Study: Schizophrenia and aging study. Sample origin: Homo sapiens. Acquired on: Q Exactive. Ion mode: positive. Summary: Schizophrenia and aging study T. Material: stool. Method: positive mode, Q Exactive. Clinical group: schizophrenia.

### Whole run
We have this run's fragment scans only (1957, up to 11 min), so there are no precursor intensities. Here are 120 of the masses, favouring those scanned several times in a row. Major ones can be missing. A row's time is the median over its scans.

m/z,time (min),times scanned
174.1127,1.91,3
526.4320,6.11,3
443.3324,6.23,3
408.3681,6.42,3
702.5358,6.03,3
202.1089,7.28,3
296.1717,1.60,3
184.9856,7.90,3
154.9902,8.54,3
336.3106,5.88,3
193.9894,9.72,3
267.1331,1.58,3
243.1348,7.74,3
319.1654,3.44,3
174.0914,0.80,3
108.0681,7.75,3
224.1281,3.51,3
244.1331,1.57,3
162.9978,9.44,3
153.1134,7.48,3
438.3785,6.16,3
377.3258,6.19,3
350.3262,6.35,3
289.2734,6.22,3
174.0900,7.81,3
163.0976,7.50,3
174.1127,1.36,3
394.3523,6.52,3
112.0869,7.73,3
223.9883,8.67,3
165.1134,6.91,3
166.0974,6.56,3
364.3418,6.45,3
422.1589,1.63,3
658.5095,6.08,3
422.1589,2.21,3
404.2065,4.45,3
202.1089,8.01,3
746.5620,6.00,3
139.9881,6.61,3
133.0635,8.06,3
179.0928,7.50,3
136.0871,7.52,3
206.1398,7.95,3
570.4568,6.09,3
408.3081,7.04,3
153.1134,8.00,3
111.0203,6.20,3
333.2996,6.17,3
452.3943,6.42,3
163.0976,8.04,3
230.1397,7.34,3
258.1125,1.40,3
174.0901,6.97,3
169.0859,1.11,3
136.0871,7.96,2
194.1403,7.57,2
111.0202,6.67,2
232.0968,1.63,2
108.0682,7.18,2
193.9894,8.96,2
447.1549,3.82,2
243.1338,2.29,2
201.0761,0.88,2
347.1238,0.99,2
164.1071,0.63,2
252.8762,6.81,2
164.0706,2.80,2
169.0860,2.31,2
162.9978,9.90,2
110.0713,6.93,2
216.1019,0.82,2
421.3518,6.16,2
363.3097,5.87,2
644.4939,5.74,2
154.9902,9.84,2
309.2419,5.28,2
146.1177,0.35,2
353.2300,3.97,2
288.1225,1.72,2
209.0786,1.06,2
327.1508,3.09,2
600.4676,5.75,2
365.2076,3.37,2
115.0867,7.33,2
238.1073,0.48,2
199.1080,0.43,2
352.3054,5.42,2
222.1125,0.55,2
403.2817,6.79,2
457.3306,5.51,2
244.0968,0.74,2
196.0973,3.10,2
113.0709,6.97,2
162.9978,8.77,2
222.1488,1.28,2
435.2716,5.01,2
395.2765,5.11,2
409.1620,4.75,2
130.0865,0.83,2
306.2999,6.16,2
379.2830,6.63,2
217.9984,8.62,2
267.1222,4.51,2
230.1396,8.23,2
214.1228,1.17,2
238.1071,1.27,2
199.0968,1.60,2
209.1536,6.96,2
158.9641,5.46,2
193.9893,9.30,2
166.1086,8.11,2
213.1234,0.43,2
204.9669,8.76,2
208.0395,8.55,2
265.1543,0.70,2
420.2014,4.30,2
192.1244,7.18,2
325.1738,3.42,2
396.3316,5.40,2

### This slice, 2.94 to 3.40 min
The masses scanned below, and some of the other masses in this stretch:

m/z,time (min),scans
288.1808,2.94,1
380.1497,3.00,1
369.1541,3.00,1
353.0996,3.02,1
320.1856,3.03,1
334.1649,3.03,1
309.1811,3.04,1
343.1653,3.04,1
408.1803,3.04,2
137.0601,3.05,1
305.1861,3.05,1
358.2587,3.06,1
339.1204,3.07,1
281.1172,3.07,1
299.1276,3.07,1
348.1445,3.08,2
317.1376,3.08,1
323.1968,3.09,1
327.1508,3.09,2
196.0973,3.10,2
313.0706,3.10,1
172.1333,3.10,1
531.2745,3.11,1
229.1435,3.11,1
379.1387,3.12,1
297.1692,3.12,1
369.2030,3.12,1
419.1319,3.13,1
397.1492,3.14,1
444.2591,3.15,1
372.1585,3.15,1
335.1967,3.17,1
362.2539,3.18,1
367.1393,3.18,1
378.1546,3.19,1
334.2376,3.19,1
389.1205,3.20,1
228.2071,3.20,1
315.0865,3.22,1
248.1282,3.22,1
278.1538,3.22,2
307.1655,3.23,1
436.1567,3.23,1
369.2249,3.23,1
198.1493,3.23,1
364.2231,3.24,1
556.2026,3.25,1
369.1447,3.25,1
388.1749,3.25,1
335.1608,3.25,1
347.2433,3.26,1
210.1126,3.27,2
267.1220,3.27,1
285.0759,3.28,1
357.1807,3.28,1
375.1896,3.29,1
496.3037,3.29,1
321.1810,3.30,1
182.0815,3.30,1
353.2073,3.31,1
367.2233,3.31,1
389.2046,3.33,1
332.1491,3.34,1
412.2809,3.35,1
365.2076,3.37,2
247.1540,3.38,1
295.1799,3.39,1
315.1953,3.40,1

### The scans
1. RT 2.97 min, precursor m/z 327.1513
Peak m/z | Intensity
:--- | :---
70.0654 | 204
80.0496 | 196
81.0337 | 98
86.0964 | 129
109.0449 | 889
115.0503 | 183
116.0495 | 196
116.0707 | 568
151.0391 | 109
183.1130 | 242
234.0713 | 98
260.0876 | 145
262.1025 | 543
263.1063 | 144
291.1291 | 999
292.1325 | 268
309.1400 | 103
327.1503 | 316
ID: Tentatively N#Cc1ccc2c(c1)COC2(CCCNCO)c1ccc(F)cc1 or a related isomer (C19H19FN2O2, [M+H]+). Class: Benzene and substituted derivatives.
Structure candidates for C19H19FN2O2 [M+H]+, most likely first: N#Cc1ccc2c(c1)COC2(CCCNCO)c1ccc(F)cc1: 32%; CN(O)CCCC1(c2ccc(F)cc2)OCc2cc(C#N)ccc21 (in silico): 6%; other: 62%
Annotated peaks: 70.0654 C4H8N+; 80.0496 C5H6N+; 81.0337 C5H5O+; 86.0964 C5H12N+; 109.0449 C7H6F+; 115.0503 C4H7N2O2+; 116.0495 C8H6N+; 116.0707 C5H10NO2+; 183.1130 C9H15N2O2+ loss of C10H5F; 234.0713 C16H9FN+; 260.0876 C18H11FN+; 262.1025 C18H13FN+; 291.1291 C19H16FN2+ loss of 2 H2O; 309.1400 C19H18FN2O+ loss of H2O; 327.1503 precursor

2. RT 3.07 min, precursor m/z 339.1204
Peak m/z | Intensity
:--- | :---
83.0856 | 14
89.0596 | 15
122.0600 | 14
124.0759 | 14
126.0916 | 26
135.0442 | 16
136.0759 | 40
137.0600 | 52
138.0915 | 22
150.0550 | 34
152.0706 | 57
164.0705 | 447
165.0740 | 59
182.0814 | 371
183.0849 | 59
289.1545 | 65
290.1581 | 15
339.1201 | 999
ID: Ion formula C18H20NaO5+; adduct and structure open. This ion alone may not settle the call.

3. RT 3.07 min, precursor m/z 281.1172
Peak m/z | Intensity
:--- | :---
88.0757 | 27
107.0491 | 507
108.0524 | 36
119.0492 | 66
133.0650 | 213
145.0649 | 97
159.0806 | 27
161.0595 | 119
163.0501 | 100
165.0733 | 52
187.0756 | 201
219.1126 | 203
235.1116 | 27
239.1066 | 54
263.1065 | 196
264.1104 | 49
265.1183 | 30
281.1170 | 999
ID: Ion formula C18H17O3+; adduct and structure open.
Annotated peaks: 107.0491 C7H7O+ loss of C11H10O2; 119.0492 C8H7O+ loss of C10H10O2; 133.0650 C9H9O+ loss of C9H8O2; 145.0649 C10H9O+ loss of C8H8O2; 159.0806 C11H11O+ loss of C7H6O2; 161.0595 C10H9O2+ loss of C8H8O; 187.0756 C12H11O2+ loss of C6H6O; 235.1116 C17H15O+ loss of CH2O2; 239.1066 C16H15O2+ loss of C2H2O; 263.1065 C18H15O2+ loss of H2O; 281.1170 precursor

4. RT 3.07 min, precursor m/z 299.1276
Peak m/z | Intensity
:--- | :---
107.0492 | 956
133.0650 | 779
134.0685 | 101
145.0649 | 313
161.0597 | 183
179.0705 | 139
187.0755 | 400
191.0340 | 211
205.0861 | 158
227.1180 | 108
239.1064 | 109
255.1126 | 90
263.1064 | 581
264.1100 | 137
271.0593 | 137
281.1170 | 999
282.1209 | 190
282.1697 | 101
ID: C18H18O4, [M+H]+: Enterolactone or an isomer (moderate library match). c1ccc(O)cc1CC1C(=O)OCC1Cc1cccc(O)c1. Belongs to Lignans, neolignans and related compounds > Furanoid lignans.
Annotated peaks: 107.0492 C7H7O+ loss of C11H12O3; 133.0650 C9H9O+ loss of C9H10O3; 145.0649 C10H9O+ loss of C8H10O3; 161.0597 C10H9O2+ loss of C8H10O2; 179.0705 C10H11O3+ loss of C8H8O; 187.0755 C12H11O2+ loss of C6H8O2; 205.0861 C12H13O3+ loss of C6H6O; 239.1064 C16H15O2+ loss of C2H4O2; 263.1064 C18H15O2+ loss of 2 H2O; 281.1170 C18H17O3+ loss of H2O

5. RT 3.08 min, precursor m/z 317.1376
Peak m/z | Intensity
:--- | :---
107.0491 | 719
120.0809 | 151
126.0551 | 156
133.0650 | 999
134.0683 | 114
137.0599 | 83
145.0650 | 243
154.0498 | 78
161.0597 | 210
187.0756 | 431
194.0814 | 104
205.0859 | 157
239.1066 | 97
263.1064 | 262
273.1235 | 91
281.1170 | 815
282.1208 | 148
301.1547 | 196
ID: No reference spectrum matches. No formula scored well. Losses from the precursor: 2 H2O to 281.1170, 3 H2O to 263.1064. By mass alone: 154.0498 C7H8NO3+, 126.0551 C6H8NO2+, 120.0809 C8H10N+, 107.0491 C7H7O+.

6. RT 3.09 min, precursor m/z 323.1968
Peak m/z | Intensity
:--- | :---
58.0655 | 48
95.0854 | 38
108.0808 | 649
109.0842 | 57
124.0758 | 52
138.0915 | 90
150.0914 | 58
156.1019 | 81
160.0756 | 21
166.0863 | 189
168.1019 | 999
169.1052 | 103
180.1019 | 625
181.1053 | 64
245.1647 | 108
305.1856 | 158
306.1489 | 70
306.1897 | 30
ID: Ion formula probably C17H27N2O4+.
Annotated peaks: 58.0655 C3H8N+; 108.0808 C7H10N+; 124.0758 C7H10NO+ loss of C10H17NO3; 138.0915 C8H12NO+ loss of C9H15NO3; 150.0914 C9H12NO+ loss of C8H15NO3; 156.1019 C8H14NO2+ loss of C9H13NO2; 166.0863 C9H12NO2+ loss of C8H15NO2; 168.1019 C9H14NO2+ loss of C8H13NO2; 180.1019 C10H14NO2+ loss of C7H13NO2; 245.1647 C15H21N2O+ loss of C2H6O3; 305.1856 C17H25N2O3+ loss of H2O

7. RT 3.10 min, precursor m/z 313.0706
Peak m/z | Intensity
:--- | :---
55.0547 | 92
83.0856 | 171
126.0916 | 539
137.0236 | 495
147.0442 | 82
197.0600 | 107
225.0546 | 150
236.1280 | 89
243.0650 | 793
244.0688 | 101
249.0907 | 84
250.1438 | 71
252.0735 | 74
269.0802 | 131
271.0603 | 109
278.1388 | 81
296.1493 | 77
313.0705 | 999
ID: Ion formula C17H13O6+; adduct and structure open.
Annotated peaks: 137.0236 C7H5O3+ loss of C10H8O3; 147.0442 C9H7O2+ loss of C8H6O4; 197.0600 C13H9O2+ loss of C4H4O4; 225.0546 C14H9O3+ loss of C3H4O3; 243.0650 C14H11O4+ loss of C3H2O2; 269.0802 C16H13O4+ loss of CO2; 271.0603 C15H11O5+ loss of C2H2O; 313.0705 precursor

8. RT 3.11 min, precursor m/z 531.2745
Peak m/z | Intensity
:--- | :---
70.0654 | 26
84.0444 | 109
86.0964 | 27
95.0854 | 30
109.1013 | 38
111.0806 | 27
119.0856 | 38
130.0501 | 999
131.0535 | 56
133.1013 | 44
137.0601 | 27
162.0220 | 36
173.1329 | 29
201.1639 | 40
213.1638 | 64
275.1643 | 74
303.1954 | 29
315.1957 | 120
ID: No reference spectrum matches. No formula scored well. By mass alone: 130.0501 C5H8NO3+, 84.0444 C4H6NO+.

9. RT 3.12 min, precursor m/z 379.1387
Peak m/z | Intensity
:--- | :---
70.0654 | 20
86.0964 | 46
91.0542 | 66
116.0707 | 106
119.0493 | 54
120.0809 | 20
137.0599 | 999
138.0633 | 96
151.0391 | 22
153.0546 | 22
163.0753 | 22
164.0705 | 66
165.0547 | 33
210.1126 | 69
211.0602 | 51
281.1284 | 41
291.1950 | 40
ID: Ion C19H23O8+, likely [M+H]+ of C19H22O8; structure open.
Annotated peaks: 91.0542 C7H7+; 119.0493 C8H7O+; 137.0599 C8H9O2+; 211.0602 C10H11O5+ loss of C9H12O3

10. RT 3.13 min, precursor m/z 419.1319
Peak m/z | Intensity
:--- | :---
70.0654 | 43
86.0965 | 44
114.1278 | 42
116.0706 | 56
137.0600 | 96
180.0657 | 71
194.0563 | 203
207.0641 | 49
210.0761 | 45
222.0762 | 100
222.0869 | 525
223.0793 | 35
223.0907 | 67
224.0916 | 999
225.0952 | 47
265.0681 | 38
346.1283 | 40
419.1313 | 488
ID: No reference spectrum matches. No formula scored well. By mass alone: 137.0600 C8H9O2+, 116.0706 C5H10NO2+.

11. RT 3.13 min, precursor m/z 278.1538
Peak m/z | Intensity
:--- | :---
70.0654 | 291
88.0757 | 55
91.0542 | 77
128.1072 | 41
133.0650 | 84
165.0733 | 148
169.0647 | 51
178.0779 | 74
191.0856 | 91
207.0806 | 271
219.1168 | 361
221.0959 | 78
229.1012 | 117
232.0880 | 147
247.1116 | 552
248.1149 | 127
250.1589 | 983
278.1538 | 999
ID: Ion formula C19H20NO+; adduct and structure open. Class: Dibenzocycloheptenes.
Annotated peaks: 70.0654 C4H8N+; 88.0757 C4H10NO+ loss of C15H10; 91.0542 C7H7+ loss of C12H13NO; 128.1072 C7H14NO+ loss of C12H6; 133.0650 C9H9O+ loss of C10H11N; 169.0647 C12H9O+ loss of C7H11N; 191.0856 C15H11+ loss of C4H9NO; 207.0806 C15H11O+ loss of C4H9N; 219.1168 C17H15+ loss of C2H5NO; 221.0959 C16H13O+ loss of C3H7N; 229.1012 C18H13+; 232.0880 C17H12O+•; 247.1116 C18H15O+ loss of CH5N; 250.1589 C18H20N+ loss of CO; 278.1538 precursor

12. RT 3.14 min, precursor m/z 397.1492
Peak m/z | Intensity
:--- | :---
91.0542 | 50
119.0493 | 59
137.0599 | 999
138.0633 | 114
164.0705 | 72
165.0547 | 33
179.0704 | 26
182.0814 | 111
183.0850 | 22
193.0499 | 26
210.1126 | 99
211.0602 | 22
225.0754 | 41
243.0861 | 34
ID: Ion formula C19H25O9+; adduct and structure open. This ion alone may not settle the call.
Annotated peaks: 91.0542 C7H7+; 119.0493 C8H7O+; 137.0599 C8H9O2+; 225.0754 C11H13O5+ loss of C8H12O4

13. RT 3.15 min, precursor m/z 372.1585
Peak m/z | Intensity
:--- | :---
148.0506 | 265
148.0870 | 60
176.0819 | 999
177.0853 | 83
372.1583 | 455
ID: C19H22ClN5O, seen as [M+H]+; assigned to Trazodone, O=c1n(CCCN2CCN(c3cccc(Cl)c3)CC2)nc2ccccn12. Class: Diazinanes.
Structure candidates for C19H22ClN5O [M+H]+, most likely first: Trazodone, O=c1n(CCCN2CCN(c3cccc(Cl)c3)CC2)nc2ccccn12: 100%; other: 0%
Annotated peaks: 148.0506 C7H6N3O+ (*Cn1nc2ccccn2c1=O); 148.0870 C8H10N3+; 176.0819 C9H10N3O+ (*CCCn1nc2ccccn2c1=O); 372.1583 precursor

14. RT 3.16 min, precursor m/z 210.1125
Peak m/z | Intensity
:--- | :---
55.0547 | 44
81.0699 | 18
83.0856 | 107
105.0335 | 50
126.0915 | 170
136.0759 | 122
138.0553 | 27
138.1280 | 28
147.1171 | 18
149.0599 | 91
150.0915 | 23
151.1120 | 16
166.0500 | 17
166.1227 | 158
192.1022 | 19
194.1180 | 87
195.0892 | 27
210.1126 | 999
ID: Ion formula C11H16NO3+; adduct and structure open.
Annotated peaks: 55.0547 C4H7+ loss of C7H9NO3; 81.0699 C6H9+ loss of C5H7NO3; 83.0856 C6H11+ loss of C5H5NO3; 105.0335 C7H5O+ loss of C4H11NO2; 126.0915 C7H12NO+ loss of C4H4O2; 136.0759 C8H10NO+ loss of C3H6O2; 138.0553 C7H8NO2+ loss of C4H8O; 138.1280 C9H16N+ loss of C2O3; 149.0599 C9H9O2+ loss of C2H7NO; 150.0915 C9H12NO+ loss of C2H4O2; 151.1120 C10H15O+ loss of CHNO2; 166.0500 C8H8NO3+ loss of C3H8; 166.1227 C10H16NO+ loss of CO2; 192.1022 C11H14NO2+ loss of H2O; 195.0892 C10H13NO3+•; 210.1126 precursor

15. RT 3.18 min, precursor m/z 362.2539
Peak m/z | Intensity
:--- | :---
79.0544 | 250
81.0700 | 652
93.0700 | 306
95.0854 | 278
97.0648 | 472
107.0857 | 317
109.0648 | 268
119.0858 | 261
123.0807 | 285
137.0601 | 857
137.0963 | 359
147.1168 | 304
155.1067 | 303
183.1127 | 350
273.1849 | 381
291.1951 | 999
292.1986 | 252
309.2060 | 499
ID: Ion C18H36NO6+, likely [M+NH4]+ of C18H32O6; structure open.
Annotated peaks: 79.0544 C6H7+; 81.0700 C6H9+; 93.0700 C7H9+; 95.0854 C7H11+; 97.0648 C6H9O+; 107.0857 C8H11+; 109.0648 C7H9O+; 119.0858 C9H11+; 123.0807 C8H11O+; 137.0601 C8H9O2+; 137.0963 C9H13O+; 147.1168 C11H15+; 155.1067 C9H15O2+; 273.1849 C18H25O2+; 291.1951 C18H27O3+; 309.2060 C18H29O4+ loss of 2 H2O + NH3

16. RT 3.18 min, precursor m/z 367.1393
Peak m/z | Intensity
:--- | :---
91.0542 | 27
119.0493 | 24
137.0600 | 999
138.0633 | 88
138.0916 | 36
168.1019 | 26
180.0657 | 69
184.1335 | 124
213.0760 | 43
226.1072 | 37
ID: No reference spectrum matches. Formula candidates: C19H19N4O4+ 0.19. By mass alone: 137.0600 C8H9O2+.

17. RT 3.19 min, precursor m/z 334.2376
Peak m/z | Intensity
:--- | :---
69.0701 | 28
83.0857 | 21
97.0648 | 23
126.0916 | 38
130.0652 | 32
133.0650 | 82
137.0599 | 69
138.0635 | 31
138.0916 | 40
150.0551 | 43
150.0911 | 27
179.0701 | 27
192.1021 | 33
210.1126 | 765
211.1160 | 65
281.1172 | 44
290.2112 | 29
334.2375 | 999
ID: Ion C20H32NO3+, likely [M+H]+ of C20H31NO3; structure open.
Annotated peaks: 126.0916 C7H12NO+; 130.0652 C9H8N+; 133.0650 C9H9O+; 137.0599 C8H9O2+ loss of C12H23NO; 138.0916 C8H12NO+ loss of C12H20O2; 150.0551 C8H8NO2+ loss of C12H24O; 192.1021 C11H14NO2+ loss of C9H18O; 210.1126 C11H16NO3+ loss of C9H16; 334.2375 precursor

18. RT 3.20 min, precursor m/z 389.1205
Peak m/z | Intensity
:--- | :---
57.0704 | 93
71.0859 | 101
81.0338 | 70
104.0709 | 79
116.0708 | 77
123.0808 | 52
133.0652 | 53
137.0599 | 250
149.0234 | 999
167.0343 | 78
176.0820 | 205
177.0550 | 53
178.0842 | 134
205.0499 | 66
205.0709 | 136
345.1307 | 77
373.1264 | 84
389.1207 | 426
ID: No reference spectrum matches. No formula scored well. By mass alone: 123.0808 C8H11O+, 116.0708 C5H10NO2+, 104.0709 C4H10NO2+, 81.0338 C5H5O+, 71.0859 C5H11+, 57.0704 C4H9+.

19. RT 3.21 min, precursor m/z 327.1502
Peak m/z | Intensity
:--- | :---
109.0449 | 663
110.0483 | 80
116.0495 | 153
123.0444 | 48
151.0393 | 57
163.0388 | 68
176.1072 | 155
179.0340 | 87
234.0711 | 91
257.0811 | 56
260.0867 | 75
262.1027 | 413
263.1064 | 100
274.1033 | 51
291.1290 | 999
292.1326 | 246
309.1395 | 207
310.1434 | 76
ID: Tentatively N#Cc1ccc2c(c1)COC2(CCCNCO)c1ccc(F)cc1 or a related isomer (C19H19FN2O2, [M+H]+). Class: Benzene and substituted derivatives.
Structure candidates for C19H19FN2O2 [M+H]+, most likely first: N#Cc1ccc2c(c1)COC2(CCCNCO)c1ccc(F)cc1: 32%; CN(O)CCCC1(c2ccc(F)cc2)OCc2cc(C#N)ccc21 (in silico): 6%; other: 62%
Annotated peaks: 109.0449 C7H6F+; 116.0495 C8H6N+; 123.0444 C7H7O2+; 176.1072 C11H14NO+ loss of C8H6FNO; 234.0711 C16H9FN+; 260.0867 C18H11FN+; 262.1027 C18H13FN+; 274.1033 C19H13FN+ loss of 2 H2O + NH3; 291.1290 C19H16FN2+ loss of 2 H2O; 309.1395 C19H18FN2O+ loss of H2O

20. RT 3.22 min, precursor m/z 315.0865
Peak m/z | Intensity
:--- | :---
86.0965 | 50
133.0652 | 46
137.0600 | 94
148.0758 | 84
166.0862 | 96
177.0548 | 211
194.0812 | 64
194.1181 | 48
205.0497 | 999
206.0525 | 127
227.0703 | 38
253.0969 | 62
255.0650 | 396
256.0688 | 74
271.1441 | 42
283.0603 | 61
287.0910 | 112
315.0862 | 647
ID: Ion formula C17H15O6+; adduct and structure open. This scan alone may not settle the call.
Annotated peaks: 133.0652 C9H9O+ loss of C8H6O5; 137.0600 C8H9O2+ loss of C9H6O4; 177.0548 C10H9O3+ loss of C7H6O3; 205.0497 C11H9O4+ loss of C6H6O2; 255.0650 C15H11O4+ loss of C2H4O2; 283.0603 C16H11O5+ loss of CH4O; 287.0910 C16H15O5+ loss of CO; 315.0862 precursor

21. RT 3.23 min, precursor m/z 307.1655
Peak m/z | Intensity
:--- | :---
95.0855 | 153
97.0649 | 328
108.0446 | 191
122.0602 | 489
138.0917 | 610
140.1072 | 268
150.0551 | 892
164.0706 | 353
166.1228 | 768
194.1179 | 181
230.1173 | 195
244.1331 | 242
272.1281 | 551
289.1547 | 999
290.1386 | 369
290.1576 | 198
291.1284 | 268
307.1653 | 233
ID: Ion formula C16H23N2O4+; adduct and structure open.
Annotated peaks: 95.0855 C7H11+; 97.0649 C6H9O+; 108.0446 C6H6NO+ loss of C10H17NO3; 122.0602 C7H8NO+ loss of C9H15NO3; 138.0917 C8H12NO+ loss of C8H11NO3; 140.1072 C8H14NO+ loss of C8H9NO3; 150.0551 C8H8NO2+ loss of C8H15NO2; 164.0706 C9H10NO2+ loss of C7H13NO2; 166.1228 C10H16NO+ loss of C6H7NO3; 194.1179 C11H16NO2+ loss of C5H7NO2; 230.1173 C14H16NO2+ loss of C2H7NO2; 244.1331 C15H18NO2+ loss of CH5NO2; 272.1281 C16H18NO3+ loss of H2O + NH3; 289.1547 C16H21N2O3+ loss of H2O; 290.1386 C16H20NO4+ loss of NH3; 307.1653 precursor

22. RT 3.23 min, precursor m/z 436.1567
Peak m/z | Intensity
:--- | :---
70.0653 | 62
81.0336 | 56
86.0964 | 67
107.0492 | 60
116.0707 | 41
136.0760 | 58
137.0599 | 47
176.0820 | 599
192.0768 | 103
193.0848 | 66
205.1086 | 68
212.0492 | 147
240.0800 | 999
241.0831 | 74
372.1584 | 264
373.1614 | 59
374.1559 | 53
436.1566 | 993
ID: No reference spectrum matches. Formula candidates: C17H30N3O6S2+ 0.48. By mass alone: 136.0760 C8H10NO+, 107.0492 C7H7O+, 86.0964 C5H12N+, 81.0336 C5H5O+, 70.0653 C4H8N+.

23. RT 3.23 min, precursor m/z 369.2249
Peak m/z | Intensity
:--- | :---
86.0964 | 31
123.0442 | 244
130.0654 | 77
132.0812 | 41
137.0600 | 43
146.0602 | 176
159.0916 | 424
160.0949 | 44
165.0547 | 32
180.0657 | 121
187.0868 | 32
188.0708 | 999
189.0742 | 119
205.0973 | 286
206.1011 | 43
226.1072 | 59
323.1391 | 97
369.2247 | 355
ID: Ion formula probably C18H34NaO6+. This ion alone may not settle the call. Some main peaks are unassigned, so the spectrum may be mixed.

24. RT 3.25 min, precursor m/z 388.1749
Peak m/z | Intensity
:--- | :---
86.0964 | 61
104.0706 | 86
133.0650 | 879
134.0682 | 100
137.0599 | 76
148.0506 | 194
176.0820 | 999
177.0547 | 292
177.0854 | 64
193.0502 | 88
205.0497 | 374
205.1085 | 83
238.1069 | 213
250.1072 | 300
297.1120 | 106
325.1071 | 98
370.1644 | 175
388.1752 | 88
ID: Ion formula probably C21H26NO6+.
Annotated peaks: 86.0964 C5H12N+; 104.0706 C4H10NO2+; 133.0650 C9H9O+; 137.0599 C8H9O2+; 177.0547 C10H9O3+; 193.0502 C10H9O4+ loss of C11H17NO2; 205.0497 C11H9O4+ loss of C10H17NO2; 238.1069 C12H16NO4+ loss of C9H10O2; 250.1072 C13H16NO4+ loss of C8H10O2; 297.1120 C18H17O4+ loss of C3H9NO2; 325.1071 C19H17O5+; 370.1644 C21H24NO5+ loss of H2O; 388.1752 precursor

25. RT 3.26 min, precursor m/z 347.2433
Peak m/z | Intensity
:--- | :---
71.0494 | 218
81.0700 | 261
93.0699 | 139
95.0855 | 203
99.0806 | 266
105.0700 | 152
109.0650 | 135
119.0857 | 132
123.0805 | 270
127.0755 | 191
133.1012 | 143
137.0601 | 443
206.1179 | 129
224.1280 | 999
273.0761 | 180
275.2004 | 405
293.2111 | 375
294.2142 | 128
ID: Ion C18H35O6+, likely [M+H]+ of C18H34O6; structure open. This scan alone may not settle the call.
Annotated peaks: 71.0494 C4H7O+; 81.0700 C6H9+; 93.0699 C7H9+; 95.0855 C7H11+; 99.0806 C6H11O+; 105.0700 C8H9+; 109.0650 C7H9O+; 119.0857 C9H11+; 123.0805 C8H11O+; 127.0755 C7H11O2+; 133.1012 C10H13+; 137.0601 C8H9O2+; 275.2004 C18H27O2+; 293.2111 C18H29O3+ loss of 3 H2O

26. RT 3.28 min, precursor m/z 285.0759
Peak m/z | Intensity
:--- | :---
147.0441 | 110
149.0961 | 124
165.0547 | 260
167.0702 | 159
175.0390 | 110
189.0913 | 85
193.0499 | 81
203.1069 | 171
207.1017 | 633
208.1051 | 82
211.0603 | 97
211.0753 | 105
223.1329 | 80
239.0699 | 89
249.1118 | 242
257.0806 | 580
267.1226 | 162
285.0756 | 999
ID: Ion formula C16H13O5+; adduct and structure open.

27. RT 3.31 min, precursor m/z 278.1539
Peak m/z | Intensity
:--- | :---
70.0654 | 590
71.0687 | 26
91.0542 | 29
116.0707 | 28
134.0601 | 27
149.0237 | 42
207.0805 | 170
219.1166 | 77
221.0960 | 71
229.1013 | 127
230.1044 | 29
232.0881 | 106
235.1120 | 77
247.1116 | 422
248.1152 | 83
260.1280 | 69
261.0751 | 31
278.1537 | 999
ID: Ion C19H20NO+, likely [M+H]+ of C19H19NO; structure open. Class: Dibenzocycloheptenes.
Structure candidates for C19H19NO [M+H]+, most likely first: CNCCC=C1c2ccccc2C=Cc2c(O)cccc21: 13%; CNCCC=C1c2ccccc2C=Cc2ccc(O)cc21 (in silico): 3%; other: 84%
Annotated peaks: 70.0654 C4H8N+; 91.0542 C7H7+ loss of C12H13NO; 134.0601 C8H8NO+ loss of C11H12; 207.0805 C15H11O+ loss of C4H9N; 219.1166 C17H15+ loss of C2H5NO; 221.0960 C16H13O+ loss of C3H7N; 229.1013 C18H13+; 232.0881 C17H12O+•; 235.1120 C17H15O+ loss of C2H5N; 247.1116 C18H15O+ loss of CH5N; 278.1537 precursor

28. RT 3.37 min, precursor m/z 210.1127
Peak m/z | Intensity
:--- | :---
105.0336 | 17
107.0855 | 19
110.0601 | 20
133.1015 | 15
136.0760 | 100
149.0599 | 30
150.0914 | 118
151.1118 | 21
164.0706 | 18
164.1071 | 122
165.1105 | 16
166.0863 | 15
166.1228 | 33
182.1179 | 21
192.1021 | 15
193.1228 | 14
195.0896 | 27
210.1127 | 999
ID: Ion formula C11H16NO3+; adduct and structure open.
Annotated peaks: 105.0336 C7H5O+ loss of C4H11NO2; 107.0855 C8H11+ loss of C3H5NO3; 110.0601 C6H8NO+ loss of C5H8O2; 133.1015 C10H13+ loss of CH3NO3; 136.0760 C8H10NO+ loss of C3H6O2; 149.0599 C9H9O2+ loss of C2H7NO; 150.0914 C9H12NO+ loss of C2H4O2; 151.1118 C10H15O+ loss of CHNO2; 164.0706 C9H10NO2+ loss of C2H6O; 164.1071 C10H14NO+ loss of CH2O2; 166.0863 C9H12NO2+ loss of C2H4O; 166.1228 C10H16NO+ loss of CO2; 182.1179 C10H16NO2+ loss of CO; 192.1021 C11H14NO2+ loss of H2O; 195.0896 C10H13NO3+•; 210.1127 precursor

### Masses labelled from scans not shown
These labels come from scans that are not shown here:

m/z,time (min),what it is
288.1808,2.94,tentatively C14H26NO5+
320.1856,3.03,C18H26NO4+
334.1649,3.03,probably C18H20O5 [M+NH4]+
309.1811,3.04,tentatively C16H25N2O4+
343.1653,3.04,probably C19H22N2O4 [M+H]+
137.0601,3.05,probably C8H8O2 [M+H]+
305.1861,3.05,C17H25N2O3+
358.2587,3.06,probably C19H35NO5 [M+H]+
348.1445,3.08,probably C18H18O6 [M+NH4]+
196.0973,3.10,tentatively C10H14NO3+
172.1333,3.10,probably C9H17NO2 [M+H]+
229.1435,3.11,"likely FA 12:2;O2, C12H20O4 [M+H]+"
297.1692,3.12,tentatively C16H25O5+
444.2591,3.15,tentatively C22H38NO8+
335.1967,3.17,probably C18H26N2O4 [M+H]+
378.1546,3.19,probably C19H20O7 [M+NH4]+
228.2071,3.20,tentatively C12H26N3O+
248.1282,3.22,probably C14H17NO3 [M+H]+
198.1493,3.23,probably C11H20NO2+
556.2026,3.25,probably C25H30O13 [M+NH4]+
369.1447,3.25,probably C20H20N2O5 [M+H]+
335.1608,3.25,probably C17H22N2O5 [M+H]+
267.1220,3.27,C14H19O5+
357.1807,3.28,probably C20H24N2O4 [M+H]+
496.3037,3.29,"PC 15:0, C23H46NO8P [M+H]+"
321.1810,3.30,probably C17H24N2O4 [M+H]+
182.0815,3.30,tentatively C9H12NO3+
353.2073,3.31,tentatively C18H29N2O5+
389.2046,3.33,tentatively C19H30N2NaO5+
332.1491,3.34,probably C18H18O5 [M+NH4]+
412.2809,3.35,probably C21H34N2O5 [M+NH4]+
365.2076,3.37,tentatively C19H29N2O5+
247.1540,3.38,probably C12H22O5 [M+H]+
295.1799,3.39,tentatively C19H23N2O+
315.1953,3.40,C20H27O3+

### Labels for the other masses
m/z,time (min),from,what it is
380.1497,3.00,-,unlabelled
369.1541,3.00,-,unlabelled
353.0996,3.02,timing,probably [M+Na]+ of the molecule that gives 348.1445 (C18H18O6)
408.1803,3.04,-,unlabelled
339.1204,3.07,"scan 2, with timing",probably [M+Na]+ of the molecule that gives 334.1649 (C18H20O5)
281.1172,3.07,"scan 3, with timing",probably [M+H-H2O]+ of the molecule that gives 299.1276 (tentatively Enterolactone or an isomer)
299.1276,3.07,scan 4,"tentatively Enterolactone or an isomer, C18H18O4 [M+H]+"
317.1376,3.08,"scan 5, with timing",probably [M+H]+ of the molecule that gives 334.1649 (C18H20O5)
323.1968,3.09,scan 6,tentatively C17H27N2O4+
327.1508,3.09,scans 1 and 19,"tentatively N#Cc1ccc2c(c1)COC2(CCCNCO)c1ccc(F)cc1 or an isomer, C19H19FN2O2 [M+H]+"
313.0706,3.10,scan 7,C17H13O6+
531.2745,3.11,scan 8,unlabelled
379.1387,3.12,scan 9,probably C19H22O8 [M+H]+
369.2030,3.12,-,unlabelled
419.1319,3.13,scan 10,unlabelled
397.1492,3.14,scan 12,probably C19H25O9+
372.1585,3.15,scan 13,"Trazodone, C19H22ClN5O [M+H]+"
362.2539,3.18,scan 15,probably C18H32O6 [M+NH4]+
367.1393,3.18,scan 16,unlabelled
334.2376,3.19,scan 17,probably C20H31NO3 [M+H]+
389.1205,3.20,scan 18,unlabelled
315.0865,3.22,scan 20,probably C17H15O6+
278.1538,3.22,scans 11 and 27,probably C19H19NO [M+H]+
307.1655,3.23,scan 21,C16H23N2O4+
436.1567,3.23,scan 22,unlabelled
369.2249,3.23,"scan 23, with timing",probably [M+Na]+ of the molecule that gives 347.2433 (C18H34O6)
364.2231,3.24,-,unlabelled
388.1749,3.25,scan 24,tentatively C21H26NO6+
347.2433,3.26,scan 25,probably C18H34O6 [M+H]+
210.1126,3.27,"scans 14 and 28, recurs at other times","C11H16NO3+ (perhaps background, or a peak's tail)"
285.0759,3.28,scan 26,probably C16H13O5+
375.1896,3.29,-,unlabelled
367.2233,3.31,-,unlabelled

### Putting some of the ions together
- At 3.03 min, 3 masses probably come from one molecule, C18H20O5: 334.1649 [M+NH4]+, 317.1376 [M+H]+ and 339.1204 [M+Na]+.
- At 3.07 min, 2 masses probably come from one molecule, tentatively Enterolactone or an isomer (C18H18O4): 299.1276 [M+H]+ and 281.1172 [M+H-H2O]+.
- At 3.08 min, 2 masses probably come from one molecule, C18H18O6: 348.1445 [M+NH4]+ and 353.0996 [M+Na]+.
- At 3.26 min, 2 masses probably come from one molecule, C18H34O6: 347.2433 [M+H]+ and 369.2249 [M+Na]+.